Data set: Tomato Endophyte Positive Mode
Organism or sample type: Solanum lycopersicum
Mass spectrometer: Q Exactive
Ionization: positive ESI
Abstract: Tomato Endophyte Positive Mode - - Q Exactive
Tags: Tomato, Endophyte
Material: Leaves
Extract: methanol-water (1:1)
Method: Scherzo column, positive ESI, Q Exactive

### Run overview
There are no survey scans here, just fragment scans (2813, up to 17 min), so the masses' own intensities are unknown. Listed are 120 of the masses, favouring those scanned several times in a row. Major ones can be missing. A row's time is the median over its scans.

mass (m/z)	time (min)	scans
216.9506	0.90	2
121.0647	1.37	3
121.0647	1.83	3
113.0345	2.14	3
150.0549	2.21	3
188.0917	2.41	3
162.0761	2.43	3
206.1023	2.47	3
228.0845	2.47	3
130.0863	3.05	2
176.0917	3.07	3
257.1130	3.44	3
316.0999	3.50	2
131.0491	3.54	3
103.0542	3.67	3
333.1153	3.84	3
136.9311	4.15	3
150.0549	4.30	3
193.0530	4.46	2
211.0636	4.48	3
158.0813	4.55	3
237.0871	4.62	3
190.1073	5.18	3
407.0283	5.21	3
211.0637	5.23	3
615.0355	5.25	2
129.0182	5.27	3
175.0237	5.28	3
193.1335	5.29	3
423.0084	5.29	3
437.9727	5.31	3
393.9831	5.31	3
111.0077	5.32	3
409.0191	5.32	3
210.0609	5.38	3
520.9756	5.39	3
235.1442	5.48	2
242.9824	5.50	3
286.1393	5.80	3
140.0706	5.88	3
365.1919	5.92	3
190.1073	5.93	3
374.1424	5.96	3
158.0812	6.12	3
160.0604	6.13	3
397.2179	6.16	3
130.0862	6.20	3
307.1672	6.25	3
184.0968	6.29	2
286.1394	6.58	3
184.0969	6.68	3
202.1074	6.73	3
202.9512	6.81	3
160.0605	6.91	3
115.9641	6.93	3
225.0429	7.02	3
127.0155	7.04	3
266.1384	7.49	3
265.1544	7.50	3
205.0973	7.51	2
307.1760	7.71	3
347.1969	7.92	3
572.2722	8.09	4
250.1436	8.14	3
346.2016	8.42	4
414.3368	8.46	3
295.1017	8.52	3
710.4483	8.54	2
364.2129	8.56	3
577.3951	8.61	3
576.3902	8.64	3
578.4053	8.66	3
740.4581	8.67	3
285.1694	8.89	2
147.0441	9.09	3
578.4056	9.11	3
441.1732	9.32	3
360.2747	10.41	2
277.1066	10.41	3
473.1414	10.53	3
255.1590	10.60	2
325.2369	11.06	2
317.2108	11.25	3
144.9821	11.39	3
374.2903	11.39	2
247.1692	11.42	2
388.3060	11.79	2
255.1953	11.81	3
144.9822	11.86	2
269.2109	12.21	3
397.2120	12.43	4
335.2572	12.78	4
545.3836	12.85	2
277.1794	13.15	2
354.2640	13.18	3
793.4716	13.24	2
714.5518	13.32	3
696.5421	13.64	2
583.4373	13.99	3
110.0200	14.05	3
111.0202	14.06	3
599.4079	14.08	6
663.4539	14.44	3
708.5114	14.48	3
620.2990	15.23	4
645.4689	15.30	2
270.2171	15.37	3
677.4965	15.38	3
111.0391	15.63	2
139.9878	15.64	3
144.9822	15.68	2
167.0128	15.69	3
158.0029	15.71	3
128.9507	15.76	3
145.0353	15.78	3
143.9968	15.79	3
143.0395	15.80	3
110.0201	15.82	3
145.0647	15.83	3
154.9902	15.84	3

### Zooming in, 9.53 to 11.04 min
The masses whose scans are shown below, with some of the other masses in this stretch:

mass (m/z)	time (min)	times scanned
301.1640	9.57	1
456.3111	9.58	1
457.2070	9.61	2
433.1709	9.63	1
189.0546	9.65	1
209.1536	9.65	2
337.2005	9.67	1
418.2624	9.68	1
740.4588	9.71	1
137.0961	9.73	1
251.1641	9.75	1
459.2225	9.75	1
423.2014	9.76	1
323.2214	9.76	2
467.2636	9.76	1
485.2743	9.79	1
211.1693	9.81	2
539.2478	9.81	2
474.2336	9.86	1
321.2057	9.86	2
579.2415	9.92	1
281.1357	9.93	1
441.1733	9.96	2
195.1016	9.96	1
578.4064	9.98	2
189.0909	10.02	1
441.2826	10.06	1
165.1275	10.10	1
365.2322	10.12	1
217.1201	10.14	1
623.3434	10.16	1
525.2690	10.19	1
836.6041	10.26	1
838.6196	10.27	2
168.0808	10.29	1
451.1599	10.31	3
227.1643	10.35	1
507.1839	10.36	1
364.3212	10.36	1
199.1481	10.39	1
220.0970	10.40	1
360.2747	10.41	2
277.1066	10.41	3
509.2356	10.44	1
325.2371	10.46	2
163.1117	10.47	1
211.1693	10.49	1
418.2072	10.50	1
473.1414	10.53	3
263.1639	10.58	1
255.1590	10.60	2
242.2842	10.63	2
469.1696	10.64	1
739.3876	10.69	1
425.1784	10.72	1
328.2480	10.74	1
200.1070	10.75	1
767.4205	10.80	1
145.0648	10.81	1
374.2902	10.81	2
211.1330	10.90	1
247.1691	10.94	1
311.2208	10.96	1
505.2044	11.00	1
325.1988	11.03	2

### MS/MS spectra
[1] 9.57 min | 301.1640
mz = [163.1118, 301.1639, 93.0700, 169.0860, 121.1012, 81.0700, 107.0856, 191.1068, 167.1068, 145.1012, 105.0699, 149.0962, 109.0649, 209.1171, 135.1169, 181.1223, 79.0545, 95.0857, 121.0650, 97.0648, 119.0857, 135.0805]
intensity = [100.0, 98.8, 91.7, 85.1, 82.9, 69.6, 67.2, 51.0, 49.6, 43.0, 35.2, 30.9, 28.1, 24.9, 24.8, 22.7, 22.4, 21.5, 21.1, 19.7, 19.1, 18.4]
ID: Best ion formula, uncertain: C15H25O6+. (p = 0.76).
Peak assignments:
- 301.1639 precursor
- 209.1171 C12H17O3+ (loss of C3H8O3)
- 191.1068 C12H15O2+
- 181.1223 C11H17O2+
- 169.0860 C9H13O3+
- 167.1068 C10H15O2+
- 163.1118 C11H15O+
- 149.0962 C10H13O+
- 145.1012 C11H13+
- 135.1169 C10H15+
- 135.0805 C9H11O+
- 121.1012 C9H13+
- 121.0650 C8H9O+
- 119.0857 C9H11+
- 109.0649 C7H9O+
- 107.0856 C8H11+
- 105.0699 C8H9+
- 97.0648 C6H9O+
- 95.0857 C7H11+
- 93.0700 C7H9+
- 81.0700 C6H9+
- 79.0545 C6H7+

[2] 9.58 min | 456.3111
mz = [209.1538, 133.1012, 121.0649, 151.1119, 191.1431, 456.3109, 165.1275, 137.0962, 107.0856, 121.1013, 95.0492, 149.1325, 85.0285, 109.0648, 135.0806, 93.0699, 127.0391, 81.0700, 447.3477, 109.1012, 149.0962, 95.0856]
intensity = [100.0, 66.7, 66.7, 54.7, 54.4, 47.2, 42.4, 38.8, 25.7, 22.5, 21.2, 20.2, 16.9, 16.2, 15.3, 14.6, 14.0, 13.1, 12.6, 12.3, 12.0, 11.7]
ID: Best ion formula, uncertain: C28H42NO4+. (p = 0.57).
Peak assignments:
- 456.3109 precursor
- 209.1538 C13H21O2+
- 191.1431 C13H19O+
- 165.1275 C11H17O+
- 151.1119 C10H15O+
- 149.1325 C11H17+
- 149.0962 C10H13O+
- 137.0962 C9H13O+
- 135.0806 C9H11O+
- 133.1012 C10H13+
- 127.0391 C6H7O3+
- 121.1013 C9H13+
- 121.0649 C8H9O+
- 109.1012 C8H13+
- 109.0648 C7H9O+
- 107.0856 C8H11+
- 95.0856 C7H11+
- 95.0492 C6H7O+
- 93.0699 C7H9+
- 85.0285 C4H5O2+
- 81.0700 C6H9+

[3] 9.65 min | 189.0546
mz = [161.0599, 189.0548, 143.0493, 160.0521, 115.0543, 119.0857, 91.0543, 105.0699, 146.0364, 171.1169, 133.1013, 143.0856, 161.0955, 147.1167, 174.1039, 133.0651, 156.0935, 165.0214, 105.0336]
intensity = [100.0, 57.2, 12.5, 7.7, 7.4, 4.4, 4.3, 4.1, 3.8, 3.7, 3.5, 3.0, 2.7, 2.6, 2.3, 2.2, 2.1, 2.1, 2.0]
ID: Ion formula C11H9O3+; adduct and structure open. (p = 1.00).
Peak assignments:
- 189.0548 precursor
- 161.0599 C10H9O2+ (loss of CO)
- 143.0493 C10H7O+ (loss of CH2O2)
- 115.0543 C9H7+ (loss of C2H2O3)
- 105.0699 C8H9+ (loss of C3O3)
- 91.0543 C7H7+ (loss of C4H2O3)

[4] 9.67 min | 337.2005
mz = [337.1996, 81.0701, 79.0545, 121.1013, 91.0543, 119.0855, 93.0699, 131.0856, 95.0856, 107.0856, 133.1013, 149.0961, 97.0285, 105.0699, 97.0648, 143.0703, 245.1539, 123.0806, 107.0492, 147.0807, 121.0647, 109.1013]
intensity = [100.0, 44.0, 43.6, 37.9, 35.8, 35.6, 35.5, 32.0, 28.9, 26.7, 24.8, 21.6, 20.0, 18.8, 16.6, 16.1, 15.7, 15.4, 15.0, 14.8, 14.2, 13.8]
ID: Likely formula C19H28O5 ([M+H]+, ion C19H29O5+). (p = 0.79).
Peak assignments:
- 337.1996 precursor
- 245.1539 C16H21O2+ (loss of C3H8O3)
- 149.0961 C10H13O+
- 147.0807 C10H11O+
- 143.0703 C7H11O3+
- 133.1013 C10H13+
- 131.0856 C10H11+
- 123.0806 C8H11O+
- 121.1013 C9H13+
- 121.0647 C8H9O+
- 119.0855 C9H11+
- 109.1013 C8H13+
- 107.0856 C8H11+
- 107.0492 C7H7O+
- 105.0699 C8H9+
- 97.0648 C6H9O+
- 97.0285 C5H5O2+
- 95.0856 C7H11+
- 93.0699 C7H9+
- 91.0543 C7H7+
- 81.0701 C6H9+
- 79.0545 C6H7+

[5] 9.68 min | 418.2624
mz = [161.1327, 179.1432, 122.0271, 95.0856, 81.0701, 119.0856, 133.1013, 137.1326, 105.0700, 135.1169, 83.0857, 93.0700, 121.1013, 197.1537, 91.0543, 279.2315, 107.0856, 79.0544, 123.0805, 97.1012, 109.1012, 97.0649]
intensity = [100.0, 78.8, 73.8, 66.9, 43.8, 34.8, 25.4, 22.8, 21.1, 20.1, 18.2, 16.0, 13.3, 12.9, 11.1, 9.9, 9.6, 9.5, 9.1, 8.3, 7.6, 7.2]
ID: Likely formula C21H39NO5S ([M+H]+, ion C21H40NO5S+). (p = 0.97).
Peak assignments:
- 279.2315 C18H31O2+
- 197.1537 C12H21O2+
- 179.1432 C12H19O+
- 161.1327 C12H17+
- 137.1326 C10H17+
- 135.1169 C10H15+
- 133.1013 C10H13+
- 123.0805 C8H11O+
- 122.0271 C3H8NO2S+
- 121.1013 C9H13+
- 119.0856 C9H11+
- 109.1012 C8H13+
- 107.0856 C8H11+
- 105.0700 C8H9+
- 97.1012 C7H13+
- 97.0649 C6H9O+
- 95.0856 C7H11+
- 93.0700 C7H9+
- 91.0543 C7H7+
- 83.0857 C6H11+
- 81.0701 C6H9+
- 79.0544 C6H7+

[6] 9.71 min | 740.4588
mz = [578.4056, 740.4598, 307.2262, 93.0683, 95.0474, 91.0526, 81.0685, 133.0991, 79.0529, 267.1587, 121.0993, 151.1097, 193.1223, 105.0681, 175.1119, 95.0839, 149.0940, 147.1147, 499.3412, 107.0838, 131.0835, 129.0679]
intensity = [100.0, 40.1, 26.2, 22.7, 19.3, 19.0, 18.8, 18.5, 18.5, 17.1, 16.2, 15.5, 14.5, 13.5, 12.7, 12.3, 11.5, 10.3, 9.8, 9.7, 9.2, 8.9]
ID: Losses from the precursor: C6H10O5 to 578.4056.

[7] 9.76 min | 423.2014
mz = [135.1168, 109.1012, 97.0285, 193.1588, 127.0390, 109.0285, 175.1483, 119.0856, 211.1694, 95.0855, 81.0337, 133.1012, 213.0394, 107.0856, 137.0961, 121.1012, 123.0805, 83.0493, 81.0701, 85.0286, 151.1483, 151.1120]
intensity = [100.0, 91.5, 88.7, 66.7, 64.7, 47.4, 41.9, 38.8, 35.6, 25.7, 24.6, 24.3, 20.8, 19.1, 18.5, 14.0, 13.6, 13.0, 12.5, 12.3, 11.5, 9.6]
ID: Ion formula C22H31O8+; adduct and structure open. (p = 0.99).
Peak assignments:
- 213.0394 C9H9O6+
- 211.1694 C13H23O2+
- 193.1588 C13H21O+
- 175.1483 C13H19+
- 151.1483 C11H19+
- 151.1120 C10H15O+
- 137.0961 C9H13O+
- 135.1168 C10H15+
- 133.1012 C10H13+
- 127.0390 C6H7O3+
- 123.0805 C8H11O+
- 121.1012 C9H13+
- 119.0856 C9H11+
- 109.1012 C8H13+
- 109.0285 C6H5O2+
- 107.0856 C8H11+
- 97.0285 C5H5O2+
- 95.0855 C7H11+
- 85.0286 C4H5O2+
- 83.0493 C5H7O+
- 81.0701 C6H9+
- 81.0337 C5H5O+

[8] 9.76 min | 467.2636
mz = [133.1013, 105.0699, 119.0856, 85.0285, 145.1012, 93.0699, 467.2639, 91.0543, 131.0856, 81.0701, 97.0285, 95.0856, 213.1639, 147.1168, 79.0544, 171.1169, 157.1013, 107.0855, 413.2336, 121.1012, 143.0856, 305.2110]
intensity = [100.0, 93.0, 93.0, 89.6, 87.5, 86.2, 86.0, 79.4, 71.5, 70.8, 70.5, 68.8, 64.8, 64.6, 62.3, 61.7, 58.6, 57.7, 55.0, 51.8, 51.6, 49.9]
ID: Ion formula C25H39O8+; adduct and structure open. (p = 0.96).
Peak assignments:
- 467.2639 precursor
- 413.2336 C25H33O5+ (loss of 3 H2O)
- 305.2110 C19H29O3+
- 213.1639 C16H21+
- 171.1169 C13H15+
- 157.1013 C12H13+
- 147.1168 C11H15+
- 145.1012 C11H13+
- 143.0856 C11H11+
- 133.1013 C10H13+
- 131.0856 C10H11+
- 121.1012 C9H13+
- 119.0856 C9H11+
- 107.0855 C8H11+
- 105.0699 C8H9+
- 97.0285 C5H5O2+
- 95.0856 C7H11+
- 93.0699 C7H9+
- 91.0543 C7H7+
- 85.0285 C4H5O2+
- 81.0701 C6H9+
- 79.0544 C6H7+

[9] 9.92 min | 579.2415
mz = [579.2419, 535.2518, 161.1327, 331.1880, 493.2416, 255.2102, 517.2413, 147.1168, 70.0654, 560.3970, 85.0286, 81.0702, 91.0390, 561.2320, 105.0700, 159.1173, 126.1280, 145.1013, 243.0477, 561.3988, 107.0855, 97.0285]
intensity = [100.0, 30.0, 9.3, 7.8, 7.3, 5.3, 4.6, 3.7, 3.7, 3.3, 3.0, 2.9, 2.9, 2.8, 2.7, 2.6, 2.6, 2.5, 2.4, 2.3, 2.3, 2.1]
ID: Losses from the precursor: CO2 to 535.2518, C3H2O3 to 493.2416. Small ions: 161.1327 C12H17+, 159.1173 C12H15+, 147.1168 C11H15+, 145.1013 C11H13+, 126.1280 C8H16N+, 107.0855 C8H11+, 105.0700 C8H9+, 97.0285 C5H5O2+, 91.0390 C3H7O3+, 85.0286 C4H5O2+, 81.0702 C6H9+, 70.0654 C4H8N+.

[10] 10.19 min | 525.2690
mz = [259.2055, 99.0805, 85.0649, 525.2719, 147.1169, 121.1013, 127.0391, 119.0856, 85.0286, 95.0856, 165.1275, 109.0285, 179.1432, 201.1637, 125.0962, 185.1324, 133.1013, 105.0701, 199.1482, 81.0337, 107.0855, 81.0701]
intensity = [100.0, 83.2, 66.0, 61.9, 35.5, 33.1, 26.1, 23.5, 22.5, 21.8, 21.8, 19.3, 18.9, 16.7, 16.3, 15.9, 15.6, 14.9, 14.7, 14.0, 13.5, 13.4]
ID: Ion formula C27H41O10+; adduct and structure open. (p = 0.96).
Peak assignments:
- 525.2719 precursor
- 259.2055 C18H27O+
- 201.1637 C15H21+
- 199.1482 C15H19+
- 185.1324 C14H17+
- 179.1432 C12H19O+
- 165.1275 C11H17O+
- 147.1169 C11H15+
- 133.1013 C10H13+
- 127.0391 C6H7O3+
- 125.0962 C8H13O+
- 121.1013 C9H13+
- 119.0856 C9H11+
- 109.0285 C6H5O2+
- 107.0855 C8H11+
- 105.0701 C8H9+
- 99.0805 C6H11O+
- 95.0856 C7H11+
- 85.0649 C5H9O+
- 85.0286 C4H5O2+
- 81.0701 C6H9+
- 81.0337 C5H5O+

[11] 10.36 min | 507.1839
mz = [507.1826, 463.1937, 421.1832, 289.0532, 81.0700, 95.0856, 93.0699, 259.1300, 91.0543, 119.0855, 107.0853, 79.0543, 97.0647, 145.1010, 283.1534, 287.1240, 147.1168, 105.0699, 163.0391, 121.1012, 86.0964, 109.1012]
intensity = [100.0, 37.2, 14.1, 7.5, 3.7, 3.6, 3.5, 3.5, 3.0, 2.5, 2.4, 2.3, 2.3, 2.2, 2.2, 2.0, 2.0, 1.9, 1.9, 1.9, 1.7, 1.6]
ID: Best ion formula, uncertain: C23H32NaO11+. Another ion of the same compound would help confirm this. (p = 0.69).
Peak assignments:
- 507.1826 precursor
- 463.1937 C22H32NaO9+ (loss of CO2)
- 421.1832 C20H30NaO8+ (loss of C3H2O3)
- 289.0532 C9H14NaO9+
- 283.1534 C15H23O5+
- 259.1300 C14H20NaO3+
- 163.0391 C9H7O3+
- 147.1168 C11H15+
- 145.1010 C11H13+
- 121.1012 C9H13+
- 119.0855 C9H11+
- 109.1012 C8H13+
- 107.0853 C8H11+
- 105.0699 C8H9+
- 97.0647 C6H9O+
- 95.0856 C7H11+
- 93.0699 C7H9+
- 91.0543 C7H7+
- 81.0700 C6H9+
- 79.0543 C6H7+

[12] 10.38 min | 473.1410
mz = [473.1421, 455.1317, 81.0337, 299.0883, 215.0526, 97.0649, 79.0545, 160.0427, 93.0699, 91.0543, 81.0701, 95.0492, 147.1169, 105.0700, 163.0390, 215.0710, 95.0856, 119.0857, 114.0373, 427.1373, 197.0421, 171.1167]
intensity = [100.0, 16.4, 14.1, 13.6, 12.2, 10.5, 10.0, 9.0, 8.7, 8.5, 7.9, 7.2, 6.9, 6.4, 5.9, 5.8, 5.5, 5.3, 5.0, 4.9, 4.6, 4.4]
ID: Likely formula C22H26O10 ([M+Na]+, ion C22H26NaO10+). (p = 0.95). Likely class: Organooxygen compounds.
Peak assignments:
- 473.1421 precursor
- 455.1317 C22H24NaO9+ (loss of H2O)
- 427.1373 C21H24NaO8+ (loss of CH2O2)
- 299.0883 C15H16NaO5+
- 215.0710 C13H11O3+
- 215.0526 C7H12NaO6+
- 197.0421 C7H10NaO5+
- 171.1167 C13H15+
- 163.0390 C9H7O3+
- 147.1169 C11H15+
- 119.0857 C9H11+
- 105.0700 C8H9+
- 97.0649 C6H9O+
- 95.0856 C7H11+
- 95.0492 C6H7O+
- 93.0699 C7H9+
- 91.0543 C7H7+
- 81.0701 C6H9+
- 81.0337 C5H5O+
- 79.0545 C6H7+

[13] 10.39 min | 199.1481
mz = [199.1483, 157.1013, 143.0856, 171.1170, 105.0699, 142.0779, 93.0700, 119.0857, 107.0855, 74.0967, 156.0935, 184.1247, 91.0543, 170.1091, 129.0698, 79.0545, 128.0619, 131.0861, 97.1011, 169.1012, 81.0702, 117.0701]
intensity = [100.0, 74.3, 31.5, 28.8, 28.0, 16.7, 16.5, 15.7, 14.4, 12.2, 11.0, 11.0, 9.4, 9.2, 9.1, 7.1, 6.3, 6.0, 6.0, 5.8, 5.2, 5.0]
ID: Ion formula C15H19+; adduct and structure open. (p = 1.00).
Peak assignments:
- 199.1483 precursor
- 184.1247 C14H16+•
- 171.1170 C13H15+ (loss of C2H4)
- 170.1091 C13H14+•
- 169.1012 C13H13+ (loss of C2H6)
- 157.1013 C12H13+ (loss of C3H6)
- 156.0935 C12H12+•
- 143.0856 C11H11+ (loss of C4H8)
- 142.0779 C11H10+•
- 131.0861 C10H11+ (loss of C5H8)
- 129.0698 C10H9+ (loss of C5H10)
- 119.0857 C9H11+ (loss of C6H8)
- 117.0701 C9H9+ (loss of C6H10)
- 107.0855 C8H11+ (loss of C7H8)
- 105.0699 C8H9+ (loss of C7H10)
- 97.1011 C7H13+
- 93.0700 C7H9+
- 91.0543 C7H7+
- 81.0702 C6H9+
- 79.0545 C6H7+

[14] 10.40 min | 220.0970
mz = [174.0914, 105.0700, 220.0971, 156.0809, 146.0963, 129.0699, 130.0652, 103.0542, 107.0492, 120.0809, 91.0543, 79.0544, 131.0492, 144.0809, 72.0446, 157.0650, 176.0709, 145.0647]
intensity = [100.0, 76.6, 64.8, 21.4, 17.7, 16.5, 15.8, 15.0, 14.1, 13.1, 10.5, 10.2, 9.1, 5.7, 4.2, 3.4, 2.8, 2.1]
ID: Ion formula C12H14NO3+; adduct and structure open. (p = 0.99).
Peak assignments:
- 220.0971 precursor
- 174.0914 C11H12NO+ (loss of CH2O2)
- 156.0809 C11H10N+ (loss of CH2O2 + H2O)
- 146.0963 C10H12N+ (loss of C2H2O3)
- 144.0809 C10H10N+ (loss of C2H4O3)
- 131.0492 C9H7O+ (loss of C3H7NO2)
- 130.0652 C9H8N+ (loss of C3H6O3)
- 129.0699 C10H9+ (loss of C2H5NO3)
- 120.0809 C8H10N+
- 107.0492 C7H7O+
- 105.0700 C8H9+
- 103.0542 C8H7+
- 91.0543 C7H7+
- 79.0544 C6H7+
- 72.0446 C3H6NO+

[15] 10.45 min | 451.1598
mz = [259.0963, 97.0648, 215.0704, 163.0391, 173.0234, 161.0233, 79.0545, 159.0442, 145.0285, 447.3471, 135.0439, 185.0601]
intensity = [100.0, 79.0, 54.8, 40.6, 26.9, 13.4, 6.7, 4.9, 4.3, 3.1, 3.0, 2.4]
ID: Best ion formula, uncertain: C22H27O10+. (p = 0.82).
Peak assignments:
- 259.0963 C15H15O4+
- 215.0704 C13H11O3+
- 163.0391 C9H7O3+
- 161.0233 C9H5O3+
- 159.0442 C10H7O2+
- 145.0285 C9H5O2+
- 97.0648 C6H9O+
- 79.0545 C6H7+

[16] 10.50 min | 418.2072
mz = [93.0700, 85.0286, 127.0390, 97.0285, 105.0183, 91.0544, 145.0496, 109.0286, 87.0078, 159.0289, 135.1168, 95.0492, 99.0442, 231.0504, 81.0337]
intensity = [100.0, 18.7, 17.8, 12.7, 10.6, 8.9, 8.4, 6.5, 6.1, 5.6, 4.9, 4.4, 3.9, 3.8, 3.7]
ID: Likely formula C19H28O9 ([M+NH4]+, ion C19H32NO9+). (p = 0.94).
Peak assignments:
- 159.0289 C6H7O5+
- 145.0496 C6H9O4+
- 135.1168 C10H15+
- 127.0390 C6H7O3+
- 109.0286 C6H5O2+
- 105.0183 C3H5O4+
- 97.0285 C5H5O2+
- 95.0492 C6H7O+
- 93.0700 C7H9+
- 91.0544 C7H7+
- 87.0078 C3H3O3+
- 85.0286 C4H5O2+

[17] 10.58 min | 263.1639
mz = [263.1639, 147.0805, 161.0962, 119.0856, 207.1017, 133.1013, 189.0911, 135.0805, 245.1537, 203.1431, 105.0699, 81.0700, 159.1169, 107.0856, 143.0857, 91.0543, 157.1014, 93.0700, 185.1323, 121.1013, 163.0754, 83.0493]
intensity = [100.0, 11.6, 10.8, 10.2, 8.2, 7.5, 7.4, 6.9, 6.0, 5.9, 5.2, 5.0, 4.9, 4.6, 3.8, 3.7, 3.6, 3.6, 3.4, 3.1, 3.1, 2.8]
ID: Level 3: related to the [M+H]+ ion of Rupestonic acid, C=C(C(=O)O)C1CCC(C)C2CC(=O)C(C)=C2C1, with +CH2 (+14.0157 Da). Likely C16H22O3, observed as [M+H]+. Treat the relationship as a lead only.
Peak assignments:
- 263.1639 precursor
- 245.1537 C16H21O2+ (loss of H2O)
- 203.1431 C14H19O+ (loss of C2H4O2)
- 189.0911 C12H13O2+ (loss of C4H10O)
- 185.1323 C14H17+ (loss of C2H6O3)
- 161.0962 C11H13O+
- 159.1169 C12H15+
- 157.1014 C12H13+
- 147.0805 C10H11O+
- 143.0857 C11H11+
- 135.0805 C9H11O+
- 133.1013 C10H13+
- 121.1013 C9H13+
- 119.0856 C9H11+
- 107.0856 C8H11+
- 105.0699 C8H9+
- 93.0700 C7H9+
- 91.0543 C7H7+
- 83.0493 C5H7O+
- 81.0700 C6H9+

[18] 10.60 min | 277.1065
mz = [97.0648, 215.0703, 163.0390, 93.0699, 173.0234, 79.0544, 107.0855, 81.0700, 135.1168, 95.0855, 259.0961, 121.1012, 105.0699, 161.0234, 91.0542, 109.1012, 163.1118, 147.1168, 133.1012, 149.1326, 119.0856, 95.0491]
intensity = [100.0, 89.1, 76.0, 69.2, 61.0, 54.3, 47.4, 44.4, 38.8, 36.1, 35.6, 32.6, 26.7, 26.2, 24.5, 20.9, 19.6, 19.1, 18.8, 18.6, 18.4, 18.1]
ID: Ion formula C15H17O5+; adduct and structure open. (p = 0.96).
Peak assignments:
- 259.0961 C15H15O4+ (loss of H2O)
- 215.0703 C13H11O3+ (loss of C2H6O2)
- 163.1118 C11H15O+
- 163.0390 C9H7O3+
- 161.0234 C9H5O3+
- 147.1168 C11H15+
- 133.1012 C10H13+
- 121.1012 C9H13+
- 119.0856 C9H11+
- 109.1012 C8H13+
- 107.0855 C8H11+
- 105.0699 C8H9+
- 97.0648 C6H9O+
- 95.0855 C7H11+
- 95.0491 C6H7O+
- 93.0699 C7H9+
- 91.0542 C7H7+
- 81.0700 C6H9+
- 79.0544 C6H7+

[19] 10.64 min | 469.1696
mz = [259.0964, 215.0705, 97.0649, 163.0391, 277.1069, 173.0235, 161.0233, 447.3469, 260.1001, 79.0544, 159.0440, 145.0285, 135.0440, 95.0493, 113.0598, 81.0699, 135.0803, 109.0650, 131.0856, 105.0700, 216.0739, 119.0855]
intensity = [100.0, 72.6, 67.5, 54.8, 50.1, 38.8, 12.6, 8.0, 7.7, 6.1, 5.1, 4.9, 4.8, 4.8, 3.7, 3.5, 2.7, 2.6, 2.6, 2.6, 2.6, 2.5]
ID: Best ion formula, uncertain: C22H29O11+. Another ion of the same compound would help confirm this. (p = 0.60).
Peak assignments:
- 277.1069 C15H17O5+
- 259.0964 C15H15O4+
- 215.0705 C13H11O3+
- 163.0391 C9H7O3+
- 161.0233 C9H5O3+
- 159.0440 C10H7O2+
- 145.0285 C9H5O2+
- 135.0440 C8H7O2+
- 97.0649 C6H9O+
- 95.0493 C6H7O+
- 79.0544 C6H7+

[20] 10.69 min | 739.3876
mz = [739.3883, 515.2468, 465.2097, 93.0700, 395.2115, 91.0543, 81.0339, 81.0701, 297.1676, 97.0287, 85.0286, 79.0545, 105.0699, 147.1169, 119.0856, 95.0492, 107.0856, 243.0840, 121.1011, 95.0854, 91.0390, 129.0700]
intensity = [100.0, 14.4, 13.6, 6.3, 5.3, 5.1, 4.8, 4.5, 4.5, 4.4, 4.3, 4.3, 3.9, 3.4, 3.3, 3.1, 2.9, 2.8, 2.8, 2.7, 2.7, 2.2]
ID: Small ions: 147.1169 C11H15+, 129.0700 C10H9+, 121.1011 C9H13+, 119.0856 C9H11+, 107.0856 C8H11+, 105.0699 C8H9+, 97.0287 C5H5O2+, 95.0854 C7H11+, 95.0492 C6H7O+, 93.0700 C7H9+, 91.0543 C7H7+, 91.0390 C3H7O3+, 85.0286 C4H5O2+, 81.0701 C6H9+, 81.0339 C5H5O+, 79.0545 C6H7+. Possible markers: 91.0543 (benzyl or tropylium). Formula candidates: C42H59O9S+ 0.44; C36H60NaO14+ 0.12.

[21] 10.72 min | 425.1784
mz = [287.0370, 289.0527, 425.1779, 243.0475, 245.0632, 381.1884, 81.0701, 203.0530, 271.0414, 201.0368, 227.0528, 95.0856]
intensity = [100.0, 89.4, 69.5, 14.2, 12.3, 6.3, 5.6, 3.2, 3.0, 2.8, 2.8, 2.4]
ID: Likely formula C19H30O9 ([M+Na]+, ion C19H30NaO9+). (p = 0.98).
Structure candidates for C19H30O9 [M+Na]+, most likely first:
- C=CC(C)(CCC=C(C)C)OC1OC(COC(=O)CC(=O)O)C(O)C(O)C1O: 49%
- CC(C)=CCCC(C)=CCOC1OC(COC(=O)CC(=O)O)C(O)C(O)C1O: 18%
- something else: 33%
Peak assignments:
- 425.1779 precursor
- 381.1884 C18H30NaO7+ (loss of CO2)
- 289.0527 C9H14NaO9+
- 287.0370 C9H12NaO9+
- 245.0632 C8H14NaO7+
- 243.0475 C8H12NaO7+
- 81.0701 C6H9+

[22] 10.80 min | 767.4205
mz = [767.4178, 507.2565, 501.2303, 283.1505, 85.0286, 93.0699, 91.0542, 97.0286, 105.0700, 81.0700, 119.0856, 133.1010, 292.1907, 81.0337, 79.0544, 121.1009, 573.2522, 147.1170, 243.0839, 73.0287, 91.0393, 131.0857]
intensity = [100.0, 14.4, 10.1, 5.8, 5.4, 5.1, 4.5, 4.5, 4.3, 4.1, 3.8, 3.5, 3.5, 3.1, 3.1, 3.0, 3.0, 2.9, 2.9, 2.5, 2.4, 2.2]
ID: Small ions: 147.1170 C11H15+, 133.1010 C10H13+, 131.0857 C10H11+, 121.1009 C9H13+, 119.0856 C9H11+, 105.0700 C8H9+, 97.0286 C5H5O2+, 93.0699 C7H9+, 91.0542 C7H7+, 91.0393 C3H7O3+, 85.0286 C4H5O2+, 81.0700 C6H9+, 81.0337 C5H5O+, 79.0544 C6H7+, 73.0287 C3H5O2+. Possible markers: 91.0542 (benzyl or tropylium).

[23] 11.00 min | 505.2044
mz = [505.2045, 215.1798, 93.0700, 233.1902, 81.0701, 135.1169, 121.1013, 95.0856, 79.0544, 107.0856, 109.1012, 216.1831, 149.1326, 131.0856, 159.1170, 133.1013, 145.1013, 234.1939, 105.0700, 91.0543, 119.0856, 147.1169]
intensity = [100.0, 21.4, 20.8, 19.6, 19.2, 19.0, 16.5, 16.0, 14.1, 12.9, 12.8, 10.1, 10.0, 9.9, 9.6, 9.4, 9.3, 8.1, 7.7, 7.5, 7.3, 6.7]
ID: Best ion formula, uncertain: C24H34NaO10+. Another ion of the same compound would help confirm this. (p = 0.78).
Peak assignments:
- 505.2045 precursor
- 233.1902 C16H25O+
- 215.1798 C16H23+
- 159.1170 C12H15+
- 149.1326 C11H17+
- 147.1169 C11H15+
- 145.1013 C11H13+
- 135.1169 C10H15+
- 133.1013 C10H13+
- 131.0856 C10H11+
- 121.1013 C9H13+
- 119.0856 C9H11+
- 109.1012 C8H13+
- 107.0856 C8H11+
- 105.0700 C8H9+
- 95.0856 C7H11+
- 93.0700 C7H9+
- 91.0543 C7H7+
- 81.0701 C6H9+
- 79.0544 C6H7+

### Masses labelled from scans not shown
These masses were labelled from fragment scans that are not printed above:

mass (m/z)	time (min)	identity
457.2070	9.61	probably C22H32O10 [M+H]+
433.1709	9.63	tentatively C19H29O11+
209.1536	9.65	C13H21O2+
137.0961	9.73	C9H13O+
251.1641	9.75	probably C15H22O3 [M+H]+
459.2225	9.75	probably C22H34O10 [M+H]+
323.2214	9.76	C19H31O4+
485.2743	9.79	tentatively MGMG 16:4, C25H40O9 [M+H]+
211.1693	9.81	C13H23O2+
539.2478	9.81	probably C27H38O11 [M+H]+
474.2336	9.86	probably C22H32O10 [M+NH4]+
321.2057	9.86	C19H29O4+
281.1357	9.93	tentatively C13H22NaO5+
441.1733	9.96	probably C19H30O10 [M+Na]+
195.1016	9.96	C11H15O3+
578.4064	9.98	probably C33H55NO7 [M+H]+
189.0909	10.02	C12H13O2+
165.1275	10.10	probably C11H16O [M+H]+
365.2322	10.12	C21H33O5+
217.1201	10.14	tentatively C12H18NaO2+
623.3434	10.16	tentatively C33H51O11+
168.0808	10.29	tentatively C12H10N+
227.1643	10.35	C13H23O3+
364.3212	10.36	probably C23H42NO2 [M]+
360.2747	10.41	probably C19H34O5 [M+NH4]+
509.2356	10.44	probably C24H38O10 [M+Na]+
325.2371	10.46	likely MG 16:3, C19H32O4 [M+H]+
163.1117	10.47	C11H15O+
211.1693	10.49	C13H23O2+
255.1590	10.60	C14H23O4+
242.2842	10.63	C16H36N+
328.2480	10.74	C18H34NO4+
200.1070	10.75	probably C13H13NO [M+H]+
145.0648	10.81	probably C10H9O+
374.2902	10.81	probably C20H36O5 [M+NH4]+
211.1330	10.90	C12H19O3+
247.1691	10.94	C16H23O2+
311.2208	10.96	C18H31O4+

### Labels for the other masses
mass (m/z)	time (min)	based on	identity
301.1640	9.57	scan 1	tentatively C15H25O6+
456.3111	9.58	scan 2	tentatively C28H42NO4+
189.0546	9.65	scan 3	C11H9O3+
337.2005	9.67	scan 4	probably C19H28O5 [M+H]+
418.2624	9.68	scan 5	probably C21H39NO5S [M+H]+
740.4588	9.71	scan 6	unlabelled
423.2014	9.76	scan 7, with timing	probably [M+H-2H2O]+ of the molecule that gives 459.2225 (C22H34O10)
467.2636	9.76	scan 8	C25H39O8+
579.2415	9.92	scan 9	unlabelled
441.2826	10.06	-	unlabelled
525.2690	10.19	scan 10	C27H41O10+
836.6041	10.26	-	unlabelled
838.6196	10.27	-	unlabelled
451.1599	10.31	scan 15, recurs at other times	tentatively C22H27O10+ (perhaps background, or a peak's tail)
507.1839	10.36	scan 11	tentatively C23H32NaO11+
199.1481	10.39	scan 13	C15H19+
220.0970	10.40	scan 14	C12H14NO3+
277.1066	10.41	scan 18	C15H17O5+
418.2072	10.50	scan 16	probably C19H28O9 [M+NH4]+
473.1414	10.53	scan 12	probably C22H26O10 [M+Na]+
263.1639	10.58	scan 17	probably C16H22O3 [M+H]+
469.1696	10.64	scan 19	tentatively C22H29O11+
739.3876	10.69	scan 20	unlabelled
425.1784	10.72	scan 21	probably C19H30O9 [M+Na]+
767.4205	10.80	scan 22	unlabelled
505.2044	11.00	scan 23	tentatively C24H34NaO10+
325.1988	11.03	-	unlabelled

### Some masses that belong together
- At 9.75 min, 2 masses probably come from one molecule, C22H34O10: 459.2225 [M+H]+ and 423.2014 [M+H-2H2O]+.